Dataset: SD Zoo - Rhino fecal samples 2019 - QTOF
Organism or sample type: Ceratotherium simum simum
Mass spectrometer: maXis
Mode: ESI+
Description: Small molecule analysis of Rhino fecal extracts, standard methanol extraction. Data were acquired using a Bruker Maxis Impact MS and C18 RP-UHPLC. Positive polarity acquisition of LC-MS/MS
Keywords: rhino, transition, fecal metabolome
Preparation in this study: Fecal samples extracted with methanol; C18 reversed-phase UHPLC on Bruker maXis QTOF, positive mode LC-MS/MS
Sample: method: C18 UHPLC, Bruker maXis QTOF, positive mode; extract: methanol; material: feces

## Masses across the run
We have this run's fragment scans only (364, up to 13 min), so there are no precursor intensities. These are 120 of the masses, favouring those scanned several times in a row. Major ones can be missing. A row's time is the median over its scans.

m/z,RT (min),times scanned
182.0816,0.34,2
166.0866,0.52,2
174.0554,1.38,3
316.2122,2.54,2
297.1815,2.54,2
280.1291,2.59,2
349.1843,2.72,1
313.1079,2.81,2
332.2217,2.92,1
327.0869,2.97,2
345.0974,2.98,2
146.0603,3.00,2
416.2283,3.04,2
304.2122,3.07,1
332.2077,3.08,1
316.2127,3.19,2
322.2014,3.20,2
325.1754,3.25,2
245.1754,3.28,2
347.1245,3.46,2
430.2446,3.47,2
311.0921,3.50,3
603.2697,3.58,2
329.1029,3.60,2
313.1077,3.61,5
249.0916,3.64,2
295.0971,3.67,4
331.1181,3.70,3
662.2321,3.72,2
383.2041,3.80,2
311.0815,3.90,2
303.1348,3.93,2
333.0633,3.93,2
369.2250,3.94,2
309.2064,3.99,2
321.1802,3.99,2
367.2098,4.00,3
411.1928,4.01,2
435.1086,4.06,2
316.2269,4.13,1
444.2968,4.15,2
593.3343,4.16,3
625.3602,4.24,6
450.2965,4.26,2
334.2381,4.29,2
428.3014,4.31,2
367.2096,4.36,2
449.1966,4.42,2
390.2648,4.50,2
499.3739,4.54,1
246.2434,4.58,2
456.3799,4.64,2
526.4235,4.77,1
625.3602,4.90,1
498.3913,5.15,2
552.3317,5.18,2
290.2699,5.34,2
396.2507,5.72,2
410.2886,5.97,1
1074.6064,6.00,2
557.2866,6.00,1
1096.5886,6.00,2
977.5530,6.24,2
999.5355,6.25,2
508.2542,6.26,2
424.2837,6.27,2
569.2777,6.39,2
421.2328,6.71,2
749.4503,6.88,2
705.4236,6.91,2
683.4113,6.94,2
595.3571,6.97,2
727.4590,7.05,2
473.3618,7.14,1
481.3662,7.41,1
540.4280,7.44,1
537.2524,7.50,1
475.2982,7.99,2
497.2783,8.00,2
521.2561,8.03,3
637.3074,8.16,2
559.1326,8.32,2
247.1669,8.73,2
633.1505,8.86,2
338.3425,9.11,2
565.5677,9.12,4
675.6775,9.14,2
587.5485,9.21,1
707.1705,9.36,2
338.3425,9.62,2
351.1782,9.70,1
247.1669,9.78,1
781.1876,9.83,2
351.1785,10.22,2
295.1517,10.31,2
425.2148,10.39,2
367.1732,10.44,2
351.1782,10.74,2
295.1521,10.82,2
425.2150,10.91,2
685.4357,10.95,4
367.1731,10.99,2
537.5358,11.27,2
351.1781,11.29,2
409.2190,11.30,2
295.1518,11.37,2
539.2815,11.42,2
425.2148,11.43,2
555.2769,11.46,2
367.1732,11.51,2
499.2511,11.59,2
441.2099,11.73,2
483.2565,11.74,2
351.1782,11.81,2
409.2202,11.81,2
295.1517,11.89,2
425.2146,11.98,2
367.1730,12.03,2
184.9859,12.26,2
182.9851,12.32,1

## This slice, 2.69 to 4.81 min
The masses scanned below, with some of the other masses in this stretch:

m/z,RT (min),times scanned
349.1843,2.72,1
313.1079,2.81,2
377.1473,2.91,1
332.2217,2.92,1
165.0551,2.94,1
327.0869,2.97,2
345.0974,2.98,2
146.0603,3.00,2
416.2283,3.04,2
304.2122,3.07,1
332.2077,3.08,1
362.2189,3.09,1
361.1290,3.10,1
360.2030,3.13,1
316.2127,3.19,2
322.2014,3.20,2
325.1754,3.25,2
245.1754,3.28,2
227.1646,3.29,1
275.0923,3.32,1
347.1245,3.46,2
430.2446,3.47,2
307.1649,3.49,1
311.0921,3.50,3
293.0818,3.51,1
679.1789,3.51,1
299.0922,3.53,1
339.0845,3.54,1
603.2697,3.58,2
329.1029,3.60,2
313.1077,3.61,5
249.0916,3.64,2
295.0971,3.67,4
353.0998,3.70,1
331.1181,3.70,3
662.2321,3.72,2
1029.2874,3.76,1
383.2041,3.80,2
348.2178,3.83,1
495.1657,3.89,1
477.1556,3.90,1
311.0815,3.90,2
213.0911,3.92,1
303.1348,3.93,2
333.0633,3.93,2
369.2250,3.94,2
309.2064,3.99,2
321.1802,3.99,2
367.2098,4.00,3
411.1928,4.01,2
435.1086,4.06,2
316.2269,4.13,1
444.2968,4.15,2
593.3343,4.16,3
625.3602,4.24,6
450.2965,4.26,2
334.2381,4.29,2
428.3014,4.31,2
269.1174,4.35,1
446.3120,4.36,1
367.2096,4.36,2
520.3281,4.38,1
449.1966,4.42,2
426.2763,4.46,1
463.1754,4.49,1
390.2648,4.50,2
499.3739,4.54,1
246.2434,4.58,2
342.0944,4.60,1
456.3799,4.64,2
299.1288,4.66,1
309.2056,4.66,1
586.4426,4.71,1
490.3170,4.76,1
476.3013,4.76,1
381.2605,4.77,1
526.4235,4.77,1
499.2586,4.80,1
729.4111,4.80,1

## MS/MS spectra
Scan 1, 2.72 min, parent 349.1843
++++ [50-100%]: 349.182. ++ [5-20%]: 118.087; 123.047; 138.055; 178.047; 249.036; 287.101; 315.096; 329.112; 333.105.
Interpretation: By mass alone: 118.087 C5H12NO2+. Formula: undetermined. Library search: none.

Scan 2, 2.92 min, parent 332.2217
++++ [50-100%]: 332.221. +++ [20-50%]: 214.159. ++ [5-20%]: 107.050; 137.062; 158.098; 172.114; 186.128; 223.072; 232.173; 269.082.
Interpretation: Best ion formula, uncertain: C20H30NO3+.

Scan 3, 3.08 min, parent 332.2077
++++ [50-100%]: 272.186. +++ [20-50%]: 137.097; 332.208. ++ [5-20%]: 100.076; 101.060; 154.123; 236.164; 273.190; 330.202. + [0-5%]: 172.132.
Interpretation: Neutral losses: C2H4O2 to 272.186. Ion C16H30NO6+, likely [M+H]+ of C16H29NO6; structure open. (p = 0.76)

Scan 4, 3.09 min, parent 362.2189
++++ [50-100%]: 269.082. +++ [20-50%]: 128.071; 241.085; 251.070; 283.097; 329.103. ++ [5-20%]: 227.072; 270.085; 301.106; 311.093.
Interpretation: Composition C17H32NO7+; not identified further. A better scan would help confirm this. Some main peaks are unassigned, so the spectrum may be mixed.

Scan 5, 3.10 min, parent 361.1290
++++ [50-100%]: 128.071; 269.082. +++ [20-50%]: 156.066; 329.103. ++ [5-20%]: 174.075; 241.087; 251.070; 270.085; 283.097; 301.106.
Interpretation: Neutral losses: CH4O to 329.103, C2H4O2 to 301.106. Ion C19H21O7+, likely [M+H]+ of C19H20O7; structure open. (p = 0.83)

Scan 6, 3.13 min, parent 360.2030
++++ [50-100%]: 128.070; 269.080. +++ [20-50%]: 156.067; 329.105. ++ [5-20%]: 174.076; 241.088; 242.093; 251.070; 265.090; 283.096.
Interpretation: Ion C17H30NO7+, likely [M+H]+ of C17H29NO7; structure open. A better scan would help confirm this. (p = 0.82)

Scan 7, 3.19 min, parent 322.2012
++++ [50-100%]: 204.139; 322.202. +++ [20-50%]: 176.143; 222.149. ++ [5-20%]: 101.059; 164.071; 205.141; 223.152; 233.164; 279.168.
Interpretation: Neutral losses: C6H10O4 to 176.143. Best ion formula, uncertain: C18H28NO4+. (p = 0.66).
Chance of each structure for C18H27NO4 [M+H]+: CCCCCCC1=CC(=NOC(=O)CCCOC)C(C)=CC1=O: 0.12 | something else: 0.88

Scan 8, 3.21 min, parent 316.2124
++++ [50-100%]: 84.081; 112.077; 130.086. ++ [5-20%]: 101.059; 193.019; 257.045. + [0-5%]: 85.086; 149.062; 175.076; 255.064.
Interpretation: Assigned product ions: 130.086 C6H12NO2+, 84.081 C5H10N+. Best ion formula, uncertain: C16H30NO5+. (p = 0.82)

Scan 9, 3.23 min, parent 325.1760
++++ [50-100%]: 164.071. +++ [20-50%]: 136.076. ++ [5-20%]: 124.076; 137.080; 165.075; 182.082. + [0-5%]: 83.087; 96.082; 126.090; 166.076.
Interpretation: Ion C16H25N2O5+, likely [M+H]+ of C16H24N2O5; structure open. A better scan would help confirm this. (p = 0.72)

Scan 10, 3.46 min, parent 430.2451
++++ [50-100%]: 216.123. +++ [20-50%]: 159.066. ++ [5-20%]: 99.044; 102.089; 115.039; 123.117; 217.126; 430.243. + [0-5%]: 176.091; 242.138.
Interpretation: Likely COC(=O)CCC(=O)OCCN1C(C)(C)CC(OC(=O)CCC(=O)OC)CC1(C)C (C21H35NO8, [M+H]+). (p = 0.78).
Chance of each structure for C21H35NO8 [M+H]+: COC(=O)CCC(=O)OCCN1C(C)(C)CC(OC(=O)CCC(=O)OC)CC1(C)C: 0.78 | something else: 0.22

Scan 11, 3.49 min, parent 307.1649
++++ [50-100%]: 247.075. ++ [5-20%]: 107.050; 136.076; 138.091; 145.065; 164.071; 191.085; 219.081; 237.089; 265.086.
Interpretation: Best ion formula, uncertain: C16H23N2O4+. A better scan would help confirm this. Some main peaks are unassigned, so the spectrum may be mixed.

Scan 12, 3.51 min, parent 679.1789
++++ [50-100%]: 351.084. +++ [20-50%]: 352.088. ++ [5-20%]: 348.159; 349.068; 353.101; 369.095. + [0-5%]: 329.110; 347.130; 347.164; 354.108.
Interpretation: Best ion formula, uncertain: C36H32NaO12+. (p = 0.58)

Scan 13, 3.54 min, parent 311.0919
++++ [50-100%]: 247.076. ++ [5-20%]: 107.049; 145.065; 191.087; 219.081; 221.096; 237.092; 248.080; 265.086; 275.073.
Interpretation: Neutral losses: CH2O2 to 265.086, CH2O2 + H2O to 247.076, C2H2O3 to 237.092. Ion C18H15O5+, likely [M+H]+ of C18H14O5; structure open. (p = 0.88)

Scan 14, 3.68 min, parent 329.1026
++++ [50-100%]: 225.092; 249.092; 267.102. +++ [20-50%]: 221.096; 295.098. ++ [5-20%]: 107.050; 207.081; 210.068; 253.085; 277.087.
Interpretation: Peaks explained: 267.102 C17H15O3+, 249.092 C17H13O2+, 225.092 C15H13O2+. Ion C18H17O6+, likely [M+H]+ of C18H16O6; structure open. (p = 0.79)

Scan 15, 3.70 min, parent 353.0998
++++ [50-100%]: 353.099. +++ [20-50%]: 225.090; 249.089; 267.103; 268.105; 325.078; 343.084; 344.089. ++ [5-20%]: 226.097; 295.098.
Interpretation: Best ion formula, uncertain: C18H18NaO6+. A better scan would help confirm this.

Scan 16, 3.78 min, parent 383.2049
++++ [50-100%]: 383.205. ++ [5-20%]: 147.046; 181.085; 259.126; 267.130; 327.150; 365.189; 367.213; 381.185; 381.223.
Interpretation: Best ion formula, uncertain: C24H31O2S+. A better scan would help confirm this.

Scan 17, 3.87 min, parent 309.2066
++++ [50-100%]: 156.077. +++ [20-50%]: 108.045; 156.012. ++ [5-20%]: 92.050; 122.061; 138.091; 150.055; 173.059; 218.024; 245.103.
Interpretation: Best ion formula, uncertain: C18H29O4+. A better scan would help confirm this.

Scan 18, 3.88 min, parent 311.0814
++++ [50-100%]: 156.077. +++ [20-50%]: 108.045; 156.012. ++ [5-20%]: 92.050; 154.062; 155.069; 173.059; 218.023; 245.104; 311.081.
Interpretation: Fragment formulas: 156.077 C6H10N3O2+, 108.045 C6H6NO+. Likely Sulfadimethoxine, COc1cc(NS(=O)(=O)c2ccc(N)cc2)nc(OC)n1 (C12H14N4O4S, [M+H]+). (p = 0.79).
Chance of each structure for C12H14N4O4S [M+H]+: Sulfadimethoxine, COc1cc(NS(=O)(=O)c2ccc(N)cc2)nc(OC)n1: 0.79 | sulphamoprine, COc1cc(OC)nc(NS(=O)(=O)c2ccc(N)cc2)n1: 0.09 | Sulfadoxine, COc1ncnc(NS(=O)(=O)c2ccc(N)cc2)c1OC: 0.05 | something else: 0.07

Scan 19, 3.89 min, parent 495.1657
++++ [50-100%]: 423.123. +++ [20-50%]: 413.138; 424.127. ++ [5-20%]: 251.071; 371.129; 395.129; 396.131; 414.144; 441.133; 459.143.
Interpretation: Neutral losses: 3 H2O to 441.133. Best ion formula, uncertain: C27H27O9+. (p = 0.52)

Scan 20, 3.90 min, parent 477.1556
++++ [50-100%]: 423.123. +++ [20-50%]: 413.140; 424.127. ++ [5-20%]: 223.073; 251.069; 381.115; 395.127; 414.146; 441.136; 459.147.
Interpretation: Neutral losses: 2 H2O to 441.136, 3 H2O to 423.123, CH2O2 + H2O to 413.140. Ion C27H25O8+, likely [M+H]+ of C27H24O8; structure open. (p = 0.85)

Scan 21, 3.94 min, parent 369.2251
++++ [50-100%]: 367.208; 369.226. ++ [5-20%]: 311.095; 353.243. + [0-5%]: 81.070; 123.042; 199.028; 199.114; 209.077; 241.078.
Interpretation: Best ion formula, uncertain: C18H34NaO6+.

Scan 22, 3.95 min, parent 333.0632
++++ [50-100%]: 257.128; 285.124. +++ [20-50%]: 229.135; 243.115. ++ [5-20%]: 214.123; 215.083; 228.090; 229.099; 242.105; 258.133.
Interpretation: Elutes with scan 18, and the two masses fit one molecule, C12H14N4O4S, as [M+H]+ there and [M+Na]+ here. So this ion is probably C12H14N4NaO4S+.

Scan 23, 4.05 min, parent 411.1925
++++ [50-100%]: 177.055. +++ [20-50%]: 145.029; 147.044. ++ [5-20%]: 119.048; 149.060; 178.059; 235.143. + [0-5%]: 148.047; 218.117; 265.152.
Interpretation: Likely COc1cc(C=CC(=O)NCCCCNC(=O)C=Cc2ccc(O)cc2)ccc1O (C23H26N2O5, [M+H]+). (p = 0.72).
Chance of each structure for C23H26N2O5 [M+H]+: COc1cc(C=CC(=O)NCCCCNC(=O)C=Cc2ccc(O)cc2)ccc1O: 0.72 | Coumaroyl feruloylputrescine, COc1cc(C=CC(=O)N(CCCCN)C(=O)C=Cc2ccc(O)cc2)ccc1O: 0.04 | something else: 0.24

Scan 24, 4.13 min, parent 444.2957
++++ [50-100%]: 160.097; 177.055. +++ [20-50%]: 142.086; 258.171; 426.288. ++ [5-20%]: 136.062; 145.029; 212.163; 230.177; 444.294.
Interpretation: Neutral losses: H2O to 426.288. Composition C23H42NO7+; not identified further. A better scan would help confirm this. (p = 0.94)

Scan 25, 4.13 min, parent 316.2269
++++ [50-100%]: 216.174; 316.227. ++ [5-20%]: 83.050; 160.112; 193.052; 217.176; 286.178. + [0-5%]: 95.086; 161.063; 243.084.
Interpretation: Ion C20H30NO2+, likely [M+H]+ of C20H29NO2; structure open. A better scan would help confirm this. (p = 0.82)

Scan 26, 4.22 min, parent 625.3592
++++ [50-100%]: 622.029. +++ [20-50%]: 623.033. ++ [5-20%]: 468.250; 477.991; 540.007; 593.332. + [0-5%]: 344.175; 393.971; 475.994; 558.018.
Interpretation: Composition C34H49N4O7+; not identified further. A better scan would help confirm this. Some main peaks are unassigned, so the spectrum may be mixed.

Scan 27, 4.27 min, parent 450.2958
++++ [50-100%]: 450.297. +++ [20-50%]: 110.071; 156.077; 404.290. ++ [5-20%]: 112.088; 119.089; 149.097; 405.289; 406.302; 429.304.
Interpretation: Neutral losses: CH2O2 to 404.290. Fragments: 404.290 C23H38N3O3+, 156.077 C6H10N3O2+, 112.088 C5H10N3+, 110.071 C5H8N3+. Best ion formula, uncertain: C24H40N3O5+. (p = 0.63) Likely class: Carboxylic acids and derivatives.

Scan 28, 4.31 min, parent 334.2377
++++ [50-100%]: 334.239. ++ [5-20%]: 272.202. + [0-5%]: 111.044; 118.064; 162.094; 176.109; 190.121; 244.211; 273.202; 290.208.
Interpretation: Best ion formula, uncertain: C20H32NO3+.

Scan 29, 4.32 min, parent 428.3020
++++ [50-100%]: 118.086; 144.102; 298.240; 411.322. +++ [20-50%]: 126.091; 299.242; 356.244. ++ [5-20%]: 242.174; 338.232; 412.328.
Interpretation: Best ion formula, uncertain: C23H42NO6+. (p = 0.50)

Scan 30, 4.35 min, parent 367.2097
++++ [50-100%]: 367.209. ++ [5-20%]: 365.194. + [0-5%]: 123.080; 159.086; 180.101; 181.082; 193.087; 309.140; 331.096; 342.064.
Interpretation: Assigned ions: 193.087 C11H13O3+, 181.082 C8H14NaO3+, 123.080 C8H11O+. Ion C18H32NaO6+, likely [M+Na]+ of C18H32O6; structure open.

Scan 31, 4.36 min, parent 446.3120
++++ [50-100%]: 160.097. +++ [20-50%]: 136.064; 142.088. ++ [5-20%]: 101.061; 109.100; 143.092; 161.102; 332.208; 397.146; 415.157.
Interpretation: Assigned ions: 332.208 C16H30NO6+, 160.097 C7H14NO3+. Best ion formula, uncertain: C23H44NO7+. (p = 0.59)

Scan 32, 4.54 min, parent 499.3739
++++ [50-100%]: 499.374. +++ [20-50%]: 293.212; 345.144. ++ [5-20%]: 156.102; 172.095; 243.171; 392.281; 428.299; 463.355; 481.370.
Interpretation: Neutral losses: 2 H2O to 463.355. Best ion formula, uncertain: C27H51N2O6+. (p = 0.76)

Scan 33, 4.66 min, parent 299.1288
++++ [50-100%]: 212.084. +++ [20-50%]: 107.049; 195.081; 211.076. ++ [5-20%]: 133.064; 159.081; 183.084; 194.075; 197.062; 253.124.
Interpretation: Formula: undetermined. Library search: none.

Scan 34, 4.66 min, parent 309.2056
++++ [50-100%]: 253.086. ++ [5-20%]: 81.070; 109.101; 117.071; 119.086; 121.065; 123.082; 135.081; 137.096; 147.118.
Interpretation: Fragment formulas: 121.065 C8H9O+, 109.101 C8H13+, 81.070 C6H9+. Best ion formula, uncertain: C18H29O4+. Some main peaks are unassigned, so the spectrum may be mixed.

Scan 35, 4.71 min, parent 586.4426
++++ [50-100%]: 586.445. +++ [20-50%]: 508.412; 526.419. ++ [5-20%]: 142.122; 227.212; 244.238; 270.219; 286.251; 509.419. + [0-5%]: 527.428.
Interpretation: Neutral losses: C2H4O2 to 526.419. Tentative formulas, best first: C31H60N3O7+ 0.18. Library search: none.

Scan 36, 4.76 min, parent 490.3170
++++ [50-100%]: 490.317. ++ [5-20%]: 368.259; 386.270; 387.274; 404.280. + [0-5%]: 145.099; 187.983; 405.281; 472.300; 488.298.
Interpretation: Best ion formula, uncertain: C28H44NO6+. (p = 0.57)

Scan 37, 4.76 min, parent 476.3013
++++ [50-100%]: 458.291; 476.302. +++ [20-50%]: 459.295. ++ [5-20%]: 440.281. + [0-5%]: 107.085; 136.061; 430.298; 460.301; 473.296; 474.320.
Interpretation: Neutral losses: H2O to 458.291, 2 H2O to 440.281. Fragments: 458.291 C27H40NO5+, 440.281 C27H38NO4+. Ion C27H42NO6+, likely [M+H]+ of C27H41NO6; structure open. (p = 0.86)

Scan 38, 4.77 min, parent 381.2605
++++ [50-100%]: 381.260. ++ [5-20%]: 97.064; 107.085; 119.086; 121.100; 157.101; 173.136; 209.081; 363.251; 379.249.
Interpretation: Neutral losses: H2O to 363.251. Best ion formula, uncertain: C20H38NaO5+. A better scan would help confirm this. (p = 0.77)

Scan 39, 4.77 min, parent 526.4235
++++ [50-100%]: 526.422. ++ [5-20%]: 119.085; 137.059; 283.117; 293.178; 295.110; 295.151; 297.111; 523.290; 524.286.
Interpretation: Best ion formula, uncertain: C29H56N3O5+. A better scan would help confirm this.

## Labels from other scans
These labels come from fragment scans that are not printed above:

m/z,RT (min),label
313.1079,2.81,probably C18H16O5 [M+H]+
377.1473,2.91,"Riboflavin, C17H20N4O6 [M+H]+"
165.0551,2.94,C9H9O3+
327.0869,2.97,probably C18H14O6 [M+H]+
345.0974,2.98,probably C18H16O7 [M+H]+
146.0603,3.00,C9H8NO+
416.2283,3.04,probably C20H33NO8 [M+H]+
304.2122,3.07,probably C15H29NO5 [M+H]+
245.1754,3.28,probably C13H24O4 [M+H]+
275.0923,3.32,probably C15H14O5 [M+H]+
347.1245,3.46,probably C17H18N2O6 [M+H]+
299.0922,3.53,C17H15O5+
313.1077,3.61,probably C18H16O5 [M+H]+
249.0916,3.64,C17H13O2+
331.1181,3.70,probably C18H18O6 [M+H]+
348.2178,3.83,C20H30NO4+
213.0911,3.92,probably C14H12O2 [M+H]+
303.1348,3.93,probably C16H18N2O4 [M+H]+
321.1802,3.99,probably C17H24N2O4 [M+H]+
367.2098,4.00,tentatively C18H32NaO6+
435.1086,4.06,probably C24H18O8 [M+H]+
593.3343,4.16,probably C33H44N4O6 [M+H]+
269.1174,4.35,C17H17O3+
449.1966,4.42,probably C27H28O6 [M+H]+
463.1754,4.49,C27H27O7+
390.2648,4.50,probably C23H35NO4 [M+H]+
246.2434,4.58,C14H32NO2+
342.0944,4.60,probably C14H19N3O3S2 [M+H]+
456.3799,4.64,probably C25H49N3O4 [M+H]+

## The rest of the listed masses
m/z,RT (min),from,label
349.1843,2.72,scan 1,not assigned
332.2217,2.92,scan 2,tentatively C20H30NO3+
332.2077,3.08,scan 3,probably C16H29NO6 [M+H]+
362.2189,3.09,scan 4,probably C17H32NO7+ (the spectrum may be mixed)
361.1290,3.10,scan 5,probably C19H20O7 [M+H]+
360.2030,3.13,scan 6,probably C17H29NO7 [M+H]+
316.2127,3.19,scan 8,tentatively C16H30NO5+
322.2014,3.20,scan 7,tentatively C18H28NO4+
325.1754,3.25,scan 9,probably C16H24N2O5 [M+H]+
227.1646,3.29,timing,probably [M+H-H2O]+ of the molecule that gives 245.1754 (C13H24O4)
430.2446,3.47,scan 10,"likely COC(=O)CCC(=O)OCCN1C(C)(C)CC(OC(=O)CCC(=O)OC)CC1(C)C, C21H35NO8 [M+H]+, usually a lab contaminant"
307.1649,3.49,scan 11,tentatively C16H23N2O4+ (the spectrum may be mixed)
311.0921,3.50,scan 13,probably C18H14O5 [M+H]+
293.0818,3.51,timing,probably [M+H-H2O]+ of the molecule that gives 311.0921 (C18H14O5)
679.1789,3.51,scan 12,tentatively C36H32NaO12+
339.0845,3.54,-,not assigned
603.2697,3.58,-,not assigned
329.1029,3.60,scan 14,probably C18H16O6 [M+H]+
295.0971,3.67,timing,probably [M+H-2H2O]+ of the molecule that gives 331.1181 (C18H18O6)
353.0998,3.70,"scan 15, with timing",probably [M+Na]+ of the molecule that gives 331.1181 (C18H18O6)
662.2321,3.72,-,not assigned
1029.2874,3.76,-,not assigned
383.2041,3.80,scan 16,tentatively C24H31O2S+
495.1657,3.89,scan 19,tentatively C27H27O9+
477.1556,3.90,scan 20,probably C27H24O8 [M+H]+
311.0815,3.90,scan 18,"likely Sulfadimethoxine, C12H14N4O4S [M+H]+, often an added standard"
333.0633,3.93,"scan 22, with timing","probably [M+Na]+ of the molecule that gives 311.0815 (likely Sulfadimethoxine), often an added standard"
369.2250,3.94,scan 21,tentatively C18H34NaO6+
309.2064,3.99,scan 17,tentatively C18H29O4+
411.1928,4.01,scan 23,"likely COc1cc(C=CC(=O)NCCCCNC(=O)C=Cc2ccc(O)cc2)ccc1O, C23H26N2O5 [M+H]+"
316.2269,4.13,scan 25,probably C20H29NO2 [M+H]+
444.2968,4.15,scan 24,probably C23H42NO7+
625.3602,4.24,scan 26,probably C34H49N4O7+ (the spectrum may be mixed)
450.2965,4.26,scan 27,tentatively C24H40N3O5+
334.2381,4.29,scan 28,tentatively C20H32NO3+
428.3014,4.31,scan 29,tentatively C23H42NO6+
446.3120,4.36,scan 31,tentatively C23H44NO7+
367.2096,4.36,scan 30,probably C18H32O6 [M+Na]+
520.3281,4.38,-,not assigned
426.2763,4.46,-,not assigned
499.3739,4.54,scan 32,tentatively C27H51N2O6+
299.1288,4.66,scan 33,not assigned
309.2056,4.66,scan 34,tentatively C18H29O4+ (the spectrum may be mixed)
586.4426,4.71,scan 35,not assigned
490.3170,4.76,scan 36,tentatively C28H44NO6+
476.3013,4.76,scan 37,probably C27H41NO6 [M+H]+
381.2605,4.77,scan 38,tentatively C20H38NaO5+
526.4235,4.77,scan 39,tentatively C29H56N3O5+
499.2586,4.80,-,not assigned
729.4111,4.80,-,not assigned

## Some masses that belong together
- At 3.28 min, 2 masses probably come from one molecule, C13H24O4: 245.1754 [M+H]+ and 227.1646 [M+H-H2O]+.
- At 3.50 min, 2 masses probably come from one molecule, C18H14O5: 311.0921 [M+H]+ and 293.0818 [M+H-H2O]+.
- At 3.70 min, 3 masses probably come from one molecule, C18H18O6: 331.1181 [M+H]+, 353.0998 [M+Na]+ and 295.0971 [M+H-2H2O]+.
- At 3.90 min, 2 masses probably come from one molecule, likely Sulfadimethoxine (C12H14N4O4S), often an added standard: 311.0815 [M+H]+ and 333.0633 [M+Na]+.